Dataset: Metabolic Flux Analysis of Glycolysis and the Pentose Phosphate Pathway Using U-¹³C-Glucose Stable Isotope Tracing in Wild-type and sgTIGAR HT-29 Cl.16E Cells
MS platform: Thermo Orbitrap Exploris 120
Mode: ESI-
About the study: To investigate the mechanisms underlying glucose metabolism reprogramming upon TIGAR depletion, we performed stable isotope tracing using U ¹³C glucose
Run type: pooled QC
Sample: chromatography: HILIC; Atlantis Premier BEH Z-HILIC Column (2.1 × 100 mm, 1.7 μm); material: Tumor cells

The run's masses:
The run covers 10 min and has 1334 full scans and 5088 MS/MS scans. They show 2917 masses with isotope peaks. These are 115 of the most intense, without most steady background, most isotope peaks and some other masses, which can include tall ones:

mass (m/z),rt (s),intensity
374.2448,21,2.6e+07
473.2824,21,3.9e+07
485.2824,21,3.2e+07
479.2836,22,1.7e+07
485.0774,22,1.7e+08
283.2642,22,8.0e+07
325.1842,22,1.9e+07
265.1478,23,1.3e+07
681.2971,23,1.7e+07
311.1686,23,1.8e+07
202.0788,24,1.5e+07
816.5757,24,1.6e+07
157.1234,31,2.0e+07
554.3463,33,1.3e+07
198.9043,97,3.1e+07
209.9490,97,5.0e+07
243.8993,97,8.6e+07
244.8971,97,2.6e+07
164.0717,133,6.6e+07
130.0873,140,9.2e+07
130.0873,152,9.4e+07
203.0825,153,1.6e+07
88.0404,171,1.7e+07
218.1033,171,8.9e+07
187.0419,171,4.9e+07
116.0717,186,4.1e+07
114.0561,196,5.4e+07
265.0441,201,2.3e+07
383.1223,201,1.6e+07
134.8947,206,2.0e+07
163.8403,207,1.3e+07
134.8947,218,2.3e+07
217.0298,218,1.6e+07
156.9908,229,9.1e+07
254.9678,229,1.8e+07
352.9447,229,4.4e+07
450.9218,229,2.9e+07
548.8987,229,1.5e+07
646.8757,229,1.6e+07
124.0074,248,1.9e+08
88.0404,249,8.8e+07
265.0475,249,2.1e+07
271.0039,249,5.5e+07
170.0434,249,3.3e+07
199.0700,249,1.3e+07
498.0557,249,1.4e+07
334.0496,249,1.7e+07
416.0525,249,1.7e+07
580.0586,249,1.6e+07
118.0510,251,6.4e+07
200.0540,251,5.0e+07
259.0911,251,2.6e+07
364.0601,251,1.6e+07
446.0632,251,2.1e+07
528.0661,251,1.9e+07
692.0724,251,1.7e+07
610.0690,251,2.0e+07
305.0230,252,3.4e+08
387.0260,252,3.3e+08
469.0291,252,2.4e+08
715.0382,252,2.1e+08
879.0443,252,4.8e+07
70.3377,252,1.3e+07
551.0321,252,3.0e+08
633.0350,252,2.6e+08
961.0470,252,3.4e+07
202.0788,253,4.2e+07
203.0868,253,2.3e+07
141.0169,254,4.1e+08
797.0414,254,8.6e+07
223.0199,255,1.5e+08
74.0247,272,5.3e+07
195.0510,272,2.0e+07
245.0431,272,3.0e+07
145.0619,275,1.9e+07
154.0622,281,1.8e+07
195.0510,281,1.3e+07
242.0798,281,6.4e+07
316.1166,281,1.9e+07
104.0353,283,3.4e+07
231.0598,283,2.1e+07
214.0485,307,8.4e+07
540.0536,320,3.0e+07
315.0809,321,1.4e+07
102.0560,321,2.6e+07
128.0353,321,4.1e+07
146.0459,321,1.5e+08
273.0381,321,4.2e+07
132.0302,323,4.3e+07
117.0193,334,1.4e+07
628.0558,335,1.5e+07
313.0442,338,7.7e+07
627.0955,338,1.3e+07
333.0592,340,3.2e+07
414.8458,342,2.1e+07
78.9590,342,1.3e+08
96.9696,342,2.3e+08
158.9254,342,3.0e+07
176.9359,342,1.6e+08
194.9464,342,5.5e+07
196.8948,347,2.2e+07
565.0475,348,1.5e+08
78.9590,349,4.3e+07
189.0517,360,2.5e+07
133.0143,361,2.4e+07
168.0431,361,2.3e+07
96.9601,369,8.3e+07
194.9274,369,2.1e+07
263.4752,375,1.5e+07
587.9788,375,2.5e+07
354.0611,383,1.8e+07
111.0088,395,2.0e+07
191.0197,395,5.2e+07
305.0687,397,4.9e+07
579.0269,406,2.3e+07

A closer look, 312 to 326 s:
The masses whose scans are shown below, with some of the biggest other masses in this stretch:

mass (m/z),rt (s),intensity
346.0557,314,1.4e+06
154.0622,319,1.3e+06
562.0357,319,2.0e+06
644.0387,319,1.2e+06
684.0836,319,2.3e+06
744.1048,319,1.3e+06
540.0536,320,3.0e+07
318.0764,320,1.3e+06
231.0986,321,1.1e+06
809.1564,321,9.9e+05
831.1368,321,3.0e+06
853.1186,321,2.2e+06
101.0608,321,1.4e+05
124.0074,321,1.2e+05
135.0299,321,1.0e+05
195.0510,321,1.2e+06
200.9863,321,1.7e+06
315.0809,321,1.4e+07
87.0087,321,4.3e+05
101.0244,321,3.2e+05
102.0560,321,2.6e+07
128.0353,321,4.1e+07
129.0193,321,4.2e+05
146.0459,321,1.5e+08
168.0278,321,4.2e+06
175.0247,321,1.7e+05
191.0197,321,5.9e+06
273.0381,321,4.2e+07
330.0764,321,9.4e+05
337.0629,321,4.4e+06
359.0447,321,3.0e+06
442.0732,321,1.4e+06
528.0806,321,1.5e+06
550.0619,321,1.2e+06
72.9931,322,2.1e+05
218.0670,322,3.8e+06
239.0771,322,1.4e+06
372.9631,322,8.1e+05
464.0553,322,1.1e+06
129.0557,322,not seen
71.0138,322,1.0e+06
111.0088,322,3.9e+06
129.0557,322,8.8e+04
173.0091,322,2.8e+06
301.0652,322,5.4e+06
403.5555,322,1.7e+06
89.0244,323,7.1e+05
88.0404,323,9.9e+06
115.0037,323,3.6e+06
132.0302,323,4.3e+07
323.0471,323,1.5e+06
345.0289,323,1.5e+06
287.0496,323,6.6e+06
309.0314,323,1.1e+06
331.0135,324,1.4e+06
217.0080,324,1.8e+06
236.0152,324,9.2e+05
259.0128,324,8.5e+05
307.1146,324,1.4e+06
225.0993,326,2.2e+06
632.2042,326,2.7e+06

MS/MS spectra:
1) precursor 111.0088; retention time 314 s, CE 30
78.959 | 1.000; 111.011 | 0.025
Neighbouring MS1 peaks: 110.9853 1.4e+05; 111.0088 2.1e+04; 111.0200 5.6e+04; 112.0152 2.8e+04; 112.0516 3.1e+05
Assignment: Ion formula C5H3O3-; adduct and structure open. A better scan would help confirm this. Much of the strong signal is not assigned to this ion. The spectrum may be mixed.

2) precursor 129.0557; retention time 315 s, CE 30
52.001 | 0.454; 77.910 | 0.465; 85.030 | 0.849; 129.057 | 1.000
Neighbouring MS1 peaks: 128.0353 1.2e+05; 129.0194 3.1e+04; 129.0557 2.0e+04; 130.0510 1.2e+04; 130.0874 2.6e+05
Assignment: Ion formula C6H9O3-; adduct and structure open. The spectrum may be mixed.

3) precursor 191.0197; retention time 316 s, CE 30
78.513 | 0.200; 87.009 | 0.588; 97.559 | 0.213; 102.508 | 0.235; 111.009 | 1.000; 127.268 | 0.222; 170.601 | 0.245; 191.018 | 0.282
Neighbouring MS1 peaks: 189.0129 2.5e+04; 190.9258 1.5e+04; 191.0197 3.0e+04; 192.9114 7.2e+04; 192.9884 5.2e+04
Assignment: Likely Citric acid, O=C(O)CC(O)(CC(=O)O)C(=O)O (C6H8O7, [M-H]-). Likely class: Carboxylic acids and derivatives. A better scan would help confirm this.
Ranked candidates for C6H8O7 [M-H]-: Citric acid, O=C(O)CC(O)(CC(=O)O)C(=O)O 82% | other 18%
Fragment ions: 191.018 = C6H7O7- (precursor) | 111.009 = C5H3O3- (CH4O4 lost) | 87.009 = C3H3O3-

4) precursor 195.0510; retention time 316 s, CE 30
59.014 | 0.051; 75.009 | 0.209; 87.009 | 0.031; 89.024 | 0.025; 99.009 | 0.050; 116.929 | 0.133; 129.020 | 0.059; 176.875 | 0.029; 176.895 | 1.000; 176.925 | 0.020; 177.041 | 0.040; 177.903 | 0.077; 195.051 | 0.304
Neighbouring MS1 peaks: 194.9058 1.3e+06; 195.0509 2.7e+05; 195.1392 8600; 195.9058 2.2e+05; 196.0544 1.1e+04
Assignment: Best ion formula, uncertain: C6H11O7-. The spectrum may be mixed.

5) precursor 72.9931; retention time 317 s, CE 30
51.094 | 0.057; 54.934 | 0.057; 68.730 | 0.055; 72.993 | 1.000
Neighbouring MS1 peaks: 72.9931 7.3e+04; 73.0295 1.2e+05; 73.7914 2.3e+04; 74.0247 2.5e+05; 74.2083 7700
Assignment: Ion formula C2HO3-; adduct and structure open. This ion alone may not settle the call. The spectrum may be mixed.

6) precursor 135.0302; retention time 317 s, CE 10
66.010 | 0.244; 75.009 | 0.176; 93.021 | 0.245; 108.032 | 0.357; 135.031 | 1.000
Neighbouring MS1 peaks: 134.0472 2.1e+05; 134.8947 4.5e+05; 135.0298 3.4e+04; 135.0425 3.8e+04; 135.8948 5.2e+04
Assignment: Ion formula C4H7O5-; adduct and structure open. The spectrum may be mixed.

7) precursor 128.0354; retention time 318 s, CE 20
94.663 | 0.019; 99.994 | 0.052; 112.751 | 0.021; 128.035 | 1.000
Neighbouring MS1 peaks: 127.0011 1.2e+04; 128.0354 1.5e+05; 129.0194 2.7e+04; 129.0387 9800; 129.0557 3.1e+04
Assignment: Ion formula C5H6NO3-; adduct and structure open. This ion alone may not settle the call.

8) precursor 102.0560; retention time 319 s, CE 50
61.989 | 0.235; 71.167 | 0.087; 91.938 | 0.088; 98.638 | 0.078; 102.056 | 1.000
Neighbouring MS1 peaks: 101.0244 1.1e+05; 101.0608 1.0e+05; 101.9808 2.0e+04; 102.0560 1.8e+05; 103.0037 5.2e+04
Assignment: Ion formula C4H8NO2-; adduct and structure open. A better scan would help confirm this.

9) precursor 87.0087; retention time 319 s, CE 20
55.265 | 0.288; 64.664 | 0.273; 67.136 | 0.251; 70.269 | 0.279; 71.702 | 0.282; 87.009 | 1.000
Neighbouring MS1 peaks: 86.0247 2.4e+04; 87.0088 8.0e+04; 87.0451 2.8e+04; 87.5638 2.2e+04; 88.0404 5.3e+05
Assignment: Best ion formula, uncertain: C3H3O3-. This ion alone may not settle the call.

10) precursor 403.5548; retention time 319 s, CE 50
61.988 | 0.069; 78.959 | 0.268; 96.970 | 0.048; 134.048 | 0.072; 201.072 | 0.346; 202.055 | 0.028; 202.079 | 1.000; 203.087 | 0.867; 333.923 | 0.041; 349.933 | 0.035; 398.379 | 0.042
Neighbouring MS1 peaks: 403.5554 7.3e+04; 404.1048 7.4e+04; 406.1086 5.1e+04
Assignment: Reads as multiply charged ion. This ion alone may not settle the call. The spectrum may be mixed.

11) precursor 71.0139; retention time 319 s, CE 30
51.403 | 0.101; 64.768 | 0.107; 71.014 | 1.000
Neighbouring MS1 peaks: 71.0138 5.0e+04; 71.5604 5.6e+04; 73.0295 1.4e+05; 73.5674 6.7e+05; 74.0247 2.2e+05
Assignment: Ion formula C3H3O2-; adduct and structure open. May be an in-source fragment. The spectrum may be mixed.

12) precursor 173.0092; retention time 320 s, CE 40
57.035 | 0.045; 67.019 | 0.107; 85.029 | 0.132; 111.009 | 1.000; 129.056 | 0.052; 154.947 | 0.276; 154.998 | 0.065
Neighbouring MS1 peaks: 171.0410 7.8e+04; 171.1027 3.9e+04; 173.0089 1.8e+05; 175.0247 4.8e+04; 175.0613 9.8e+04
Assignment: Ion C6H5O6-, likely [M-H]- of C6H6O6; structure open.
Fragment ions: 111.009 = C5H3O3- (CH2O3 lost) | 85.029 = C4H5O2- (C2O4 lost) | 67.019 = C4H3O- | 57.035 = C3H5O-

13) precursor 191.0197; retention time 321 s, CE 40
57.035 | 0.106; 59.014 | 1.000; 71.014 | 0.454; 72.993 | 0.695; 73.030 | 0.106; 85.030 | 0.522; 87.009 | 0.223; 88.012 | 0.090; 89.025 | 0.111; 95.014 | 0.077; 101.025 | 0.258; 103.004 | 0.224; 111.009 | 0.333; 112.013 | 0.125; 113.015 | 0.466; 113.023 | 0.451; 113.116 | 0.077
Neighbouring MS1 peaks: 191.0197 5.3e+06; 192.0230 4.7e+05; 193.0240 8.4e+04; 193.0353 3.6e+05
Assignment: Best ion formula, uncertain: C6H7O7-.
Ranked candidates for C6H8O7 [M-H]-: O=CC(O)C(O)C(=O)C(O)C(=O)O (in silico) 13% | other 87%
Fragment ions: 111.009 = C5H3O3- (CH4O4 lost) | 103.004 = C3H3O4- (C3H4O3 lost) | 101.025 = C4H5O3- (C2H2O4 lost) | 95.014 = C5H3O2- (CH4O5 lost) | 89.025 = C3H5O3- | 87.009 = C3H3O3- | 85.030 = C4H5O2- | 73.030 = C3H5O2- | 72.993 = C2HO3- | 71.014 = C3H3O2- | 59.014 = C2H3O2- | 57.035 = C3H5O-

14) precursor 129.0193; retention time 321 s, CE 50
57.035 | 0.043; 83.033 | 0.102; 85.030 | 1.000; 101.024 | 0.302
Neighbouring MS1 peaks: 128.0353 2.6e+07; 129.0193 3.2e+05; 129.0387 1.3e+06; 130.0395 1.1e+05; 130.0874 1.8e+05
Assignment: Ion C5H5O4-, likely [M-H]- of C5H6O4; structure open. The spectrum may be mixed.
Ranked candidates for C5H6O4 [M-H]-: CC(O)=CC(=O)C(=O)O 4% | O=C1CCC(C(=O)O)O1 4% | 4,5-Dioxopentanoic acid, O=CC(=O)CCC(=O)O 3% | 2,5-dioxopentanoic acid, O=CCCC(=O)C(=O)O 3% | other 86%
Fragment ions: 101.024 = C4H5O3- (CO lost) | 85.030 = C4H5O2- (CO2 lost) | 57.035 = C3H5O- (C2O3 lost)

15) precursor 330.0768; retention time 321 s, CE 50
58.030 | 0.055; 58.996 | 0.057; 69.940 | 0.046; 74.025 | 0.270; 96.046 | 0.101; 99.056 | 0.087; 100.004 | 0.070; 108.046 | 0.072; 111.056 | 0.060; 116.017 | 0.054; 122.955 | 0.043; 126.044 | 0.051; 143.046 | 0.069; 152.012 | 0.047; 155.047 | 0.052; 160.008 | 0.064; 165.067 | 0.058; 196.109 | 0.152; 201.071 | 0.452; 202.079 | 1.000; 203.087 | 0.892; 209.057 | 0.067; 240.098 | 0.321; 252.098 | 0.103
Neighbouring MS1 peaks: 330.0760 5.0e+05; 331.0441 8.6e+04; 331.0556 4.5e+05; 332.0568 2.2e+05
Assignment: By mass alone: 108.046 C6H6NO-, 100.004 C3H2NO3-, 96.046 C5H6NO-, 74.025 C2H4NO2-, 58.030 C2H4NO-. Ranked ion formulas (unconfirmed): C20H12NO4- 0.82. The first would be C20H13NO4 as [M-H]-. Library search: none.

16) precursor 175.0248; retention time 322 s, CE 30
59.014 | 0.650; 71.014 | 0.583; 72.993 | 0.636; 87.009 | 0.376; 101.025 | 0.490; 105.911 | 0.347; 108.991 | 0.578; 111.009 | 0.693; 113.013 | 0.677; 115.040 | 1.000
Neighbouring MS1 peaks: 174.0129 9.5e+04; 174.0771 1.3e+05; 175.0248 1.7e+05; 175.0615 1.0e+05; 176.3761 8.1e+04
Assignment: Ion formula C6H7O6-; adduct and structure open.
Fragment ions: 111.009 = C5H3O3- (CH2O2 + H2O lost) | 101.025 = C4H5O3- (C2H2O3 lost) | 87.009 = C3H3O3- (C3H4O3 lost) | 72.993 = C2HO3- | 71.014 = C3H3O2- | 59.014 = C2H3O2-

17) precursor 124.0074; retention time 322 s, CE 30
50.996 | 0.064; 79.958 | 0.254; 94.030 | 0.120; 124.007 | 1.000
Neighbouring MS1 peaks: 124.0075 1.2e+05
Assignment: Ion C2H6NO3S-, likely [M-H]- of C2H7NO3S; structure open.
Ranked candidates for C2H7NO3S [M-H]-: Taurine, NCCS(=O)(=O)O 48% | N-hydroxyethanesulfonimidic acid, CCS(=O)(O)=NO 4% | dimethylsulfamic acid, CN(C)S(=O)(=O)O 3% | other 45%

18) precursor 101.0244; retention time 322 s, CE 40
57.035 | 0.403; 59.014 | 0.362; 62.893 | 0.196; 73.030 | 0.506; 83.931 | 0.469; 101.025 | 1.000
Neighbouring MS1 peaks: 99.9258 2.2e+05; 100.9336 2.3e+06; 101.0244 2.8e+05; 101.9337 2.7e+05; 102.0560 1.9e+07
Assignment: Ion formula C4H5O3-; adduct and structure open.
Fragment ions: 101.025 = C4H5O3- (precursor) | 73.030 = C3H5O2- (CO lost) | 59.014 = C2H3O2- (C2H2O lost) | 57.035 = C3H5O- (CO2 lost)

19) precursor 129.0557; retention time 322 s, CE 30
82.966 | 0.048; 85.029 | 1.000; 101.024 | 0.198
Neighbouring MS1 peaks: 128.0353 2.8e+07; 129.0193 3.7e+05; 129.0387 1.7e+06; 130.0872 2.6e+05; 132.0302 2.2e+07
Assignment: Ion C6H9O3-, likely [M-H]- of C6H10O3; structure open.
Ranked candidates for C6H10O3 [M-H]-: 4-methyl-2-oxopentanoic acid, CC(C)CC(=O)C(=O)O 36% | 2-Oxohexanoic acid, CCCCC(=O)C(=O)O 10% | 4-hydroxy-2-methylidenepentanoic acid, C=C(CC(C)O)C(=O)O 5% | other 49%
Fragment ions: 101.024 = C4H5O3- (C2H4 lost) | 85.029 = C4H5O2- (C2H4O lost)

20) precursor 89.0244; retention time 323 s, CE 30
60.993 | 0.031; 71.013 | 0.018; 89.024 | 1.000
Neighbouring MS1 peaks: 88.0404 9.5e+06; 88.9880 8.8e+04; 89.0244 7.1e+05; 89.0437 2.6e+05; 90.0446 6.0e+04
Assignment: Ion C3H5O3-, likely [M-H]- of C3H6O3; structure open. A better scan would help confirm this.
Fragment ions: 89.024 = C3H5O3- (precursor) | 71.013 = C3H3O2- (H2O lost) | 60.993 = CHO3- (C2H4 lost)

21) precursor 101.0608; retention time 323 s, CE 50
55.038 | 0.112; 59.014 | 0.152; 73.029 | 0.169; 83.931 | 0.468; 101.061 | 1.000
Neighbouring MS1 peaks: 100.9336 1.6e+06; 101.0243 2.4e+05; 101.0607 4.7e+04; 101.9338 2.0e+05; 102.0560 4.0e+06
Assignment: Ion C5H9O2-, likely [M-H]- of C5H10O2; structure open. The spectrum may be mixed.

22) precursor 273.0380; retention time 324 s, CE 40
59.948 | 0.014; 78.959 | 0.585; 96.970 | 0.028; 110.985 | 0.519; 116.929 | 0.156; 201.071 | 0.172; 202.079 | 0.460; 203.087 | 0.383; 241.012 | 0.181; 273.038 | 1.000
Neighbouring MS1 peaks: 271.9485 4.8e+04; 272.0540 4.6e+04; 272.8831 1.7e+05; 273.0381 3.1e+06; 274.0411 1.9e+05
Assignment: Ion C7H14O9P-, likely [M-H]- of C7H15O9P; structure open.
Ranked candidates for C7H15O9P [M-H]-: COP(=O)(O)OC1C(O)C(O)C(O)C(O)C1O 44% | COP(=O)(O)OC1OC(CO)C(O)C(O)C1O 24% | COP(=O)(O)OCC1OC(O)C(O)C(O)C1O 5% | COC1OC(COP(=O)(O)O)C(O)C(O)C1O 5% | other 22%
Fragment ions: 273.038 = C7H14O9P- (precursor) | 241.012 = C6H10O8P- (CH4O lost) | 110.985 = CH4O4P- | 96.970 = H2O4P- | 78.959 = O3P-

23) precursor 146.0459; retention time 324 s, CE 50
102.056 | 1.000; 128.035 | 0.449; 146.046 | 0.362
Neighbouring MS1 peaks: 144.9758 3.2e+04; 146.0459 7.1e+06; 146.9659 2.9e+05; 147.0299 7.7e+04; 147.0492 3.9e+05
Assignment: glutamic acid, NC(CCC(=O)O)C(=O)O; C5H9NO4, [M-H]-. No standard was run. Likely class: Carboxylic acids and derivatives.
Ranked candidates for C5H9NO4 [M-H]-: glutamic acid, NC(CCC(=O)O)C(=O)O 96% | other 4%
Fragment ions: 146.046 = C5H8NO4- (precursor) | 128.035 = C5H6NO3- (H2O lost) | 102.056 = C4H8NO2- (CO2 lost)

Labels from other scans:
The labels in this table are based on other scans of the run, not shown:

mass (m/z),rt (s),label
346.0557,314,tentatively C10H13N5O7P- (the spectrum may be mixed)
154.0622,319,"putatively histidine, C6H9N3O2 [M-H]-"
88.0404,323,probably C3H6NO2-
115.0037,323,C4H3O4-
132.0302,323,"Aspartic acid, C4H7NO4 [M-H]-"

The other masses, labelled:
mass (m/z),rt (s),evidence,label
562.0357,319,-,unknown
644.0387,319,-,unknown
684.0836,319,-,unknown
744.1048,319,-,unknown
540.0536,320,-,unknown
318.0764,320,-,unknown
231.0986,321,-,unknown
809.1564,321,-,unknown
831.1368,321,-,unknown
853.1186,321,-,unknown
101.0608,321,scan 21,probably C5H10O2 [M-H]- (the spectrum may be mixed)
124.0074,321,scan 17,probably C2H7NO3S [M-H]-
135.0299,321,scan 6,probably C4H7O5- (the spectrum may be mixed)
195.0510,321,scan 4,tentatively C6H11O7- (the spectrum may be mixed)
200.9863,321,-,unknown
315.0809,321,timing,probably [2M+Na-2H]- of the molecule that gives 146.0459 (glutamic acid)
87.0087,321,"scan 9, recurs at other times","tentatively C3H3O3- (perhaps background, or a peak's tail)"
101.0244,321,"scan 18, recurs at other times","C4H5O3- (perhaps background, or a peak's tail)"
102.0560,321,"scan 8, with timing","C4H8NO2-, probably an in-source fragment of the molecule that gives 146.0459 (glutamic acid)"
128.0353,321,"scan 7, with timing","C5H6NO3-, probably an in-source fragment of the molecule that gives 146.0459 (glutamic acid)"
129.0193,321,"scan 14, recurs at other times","probably C5H6O4 [M-H]- (the spectrum may be mixed) (perhaps background, or a peak's tail)"
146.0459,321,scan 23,"glutamic acid, C5H9NO4 [M-H]-"
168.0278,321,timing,probably [M+Na-2H]- of the molecule that gives 146.0459 (glutamic acid)
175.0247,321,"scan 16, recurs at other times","C6H7O6- (perhaps background, or a peak's tail)"
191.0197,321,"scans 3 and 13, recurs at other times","likely Citric acid, C6H8O7 [M-H]- (perhaps background, or a peak's tail)"
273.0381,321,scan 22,probably C7H15O9P [M-H]-
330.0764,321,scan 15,unknown
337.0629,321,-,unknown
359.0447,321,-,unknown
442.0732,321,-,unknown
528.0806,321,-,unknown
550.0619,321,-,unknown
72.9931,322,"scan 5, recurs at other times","probably C2HO3- (the spectrum may be mixed) (perhaps background, or a peak's tail)"
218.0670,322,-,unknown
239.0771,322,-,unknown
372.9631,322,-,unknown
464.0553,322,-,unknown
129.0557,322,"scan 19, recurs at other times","probably C6H10O3 [M-H]- (not in the survey scan, so doubtful) (perhaps background, or a peak's tail)"
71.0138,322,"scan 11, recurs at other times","probably C3H3O2- (the spectrum may be mixed) (perhaps background, or a peak's tail)"
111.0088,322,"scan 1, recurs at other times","probably C5H3O3- (the spectrum may be mixed) (perhaps background, or a peak's tail)"
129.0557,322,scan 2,probably C6H9O3- (the spectrum may be mixed)
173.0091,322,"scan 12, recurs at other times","probably C6H6O6 [M-H]- (perhaps background, or a peak's tail)"
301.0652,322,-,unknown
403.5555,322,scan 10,probably a multiply charged ion
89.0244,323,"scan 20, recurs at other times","probably C3H6O3 [M-H]- (perhaps background, or a peak's tail)"
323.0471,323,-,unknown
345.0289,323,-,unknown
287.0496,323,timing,probably [2M+Na-2H]- of the molecule that gives 132.0302 (Aspartic acid)
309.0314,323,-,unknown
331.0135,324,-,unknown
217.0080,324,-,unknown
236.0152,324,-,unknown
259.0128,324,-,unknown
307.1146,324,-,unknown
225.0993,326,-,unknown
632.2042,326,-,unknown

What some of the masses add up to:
- At 321 s, 5 masses probably come from one molecule, glutamic acid (C5H9NO4): 146.0459 [M-H]-, 168.0278 [M+Na-2H]-, 315.0809 [2M+Na-2H]-, 102.0560 fragment and 128.0353 fragment.
- At 323 s, 2 masses probably come from one molecule, Aspartic acid (C4H7NO4): 132.0302 [M-H]- and 287.0496 [2M+Na-2H]-.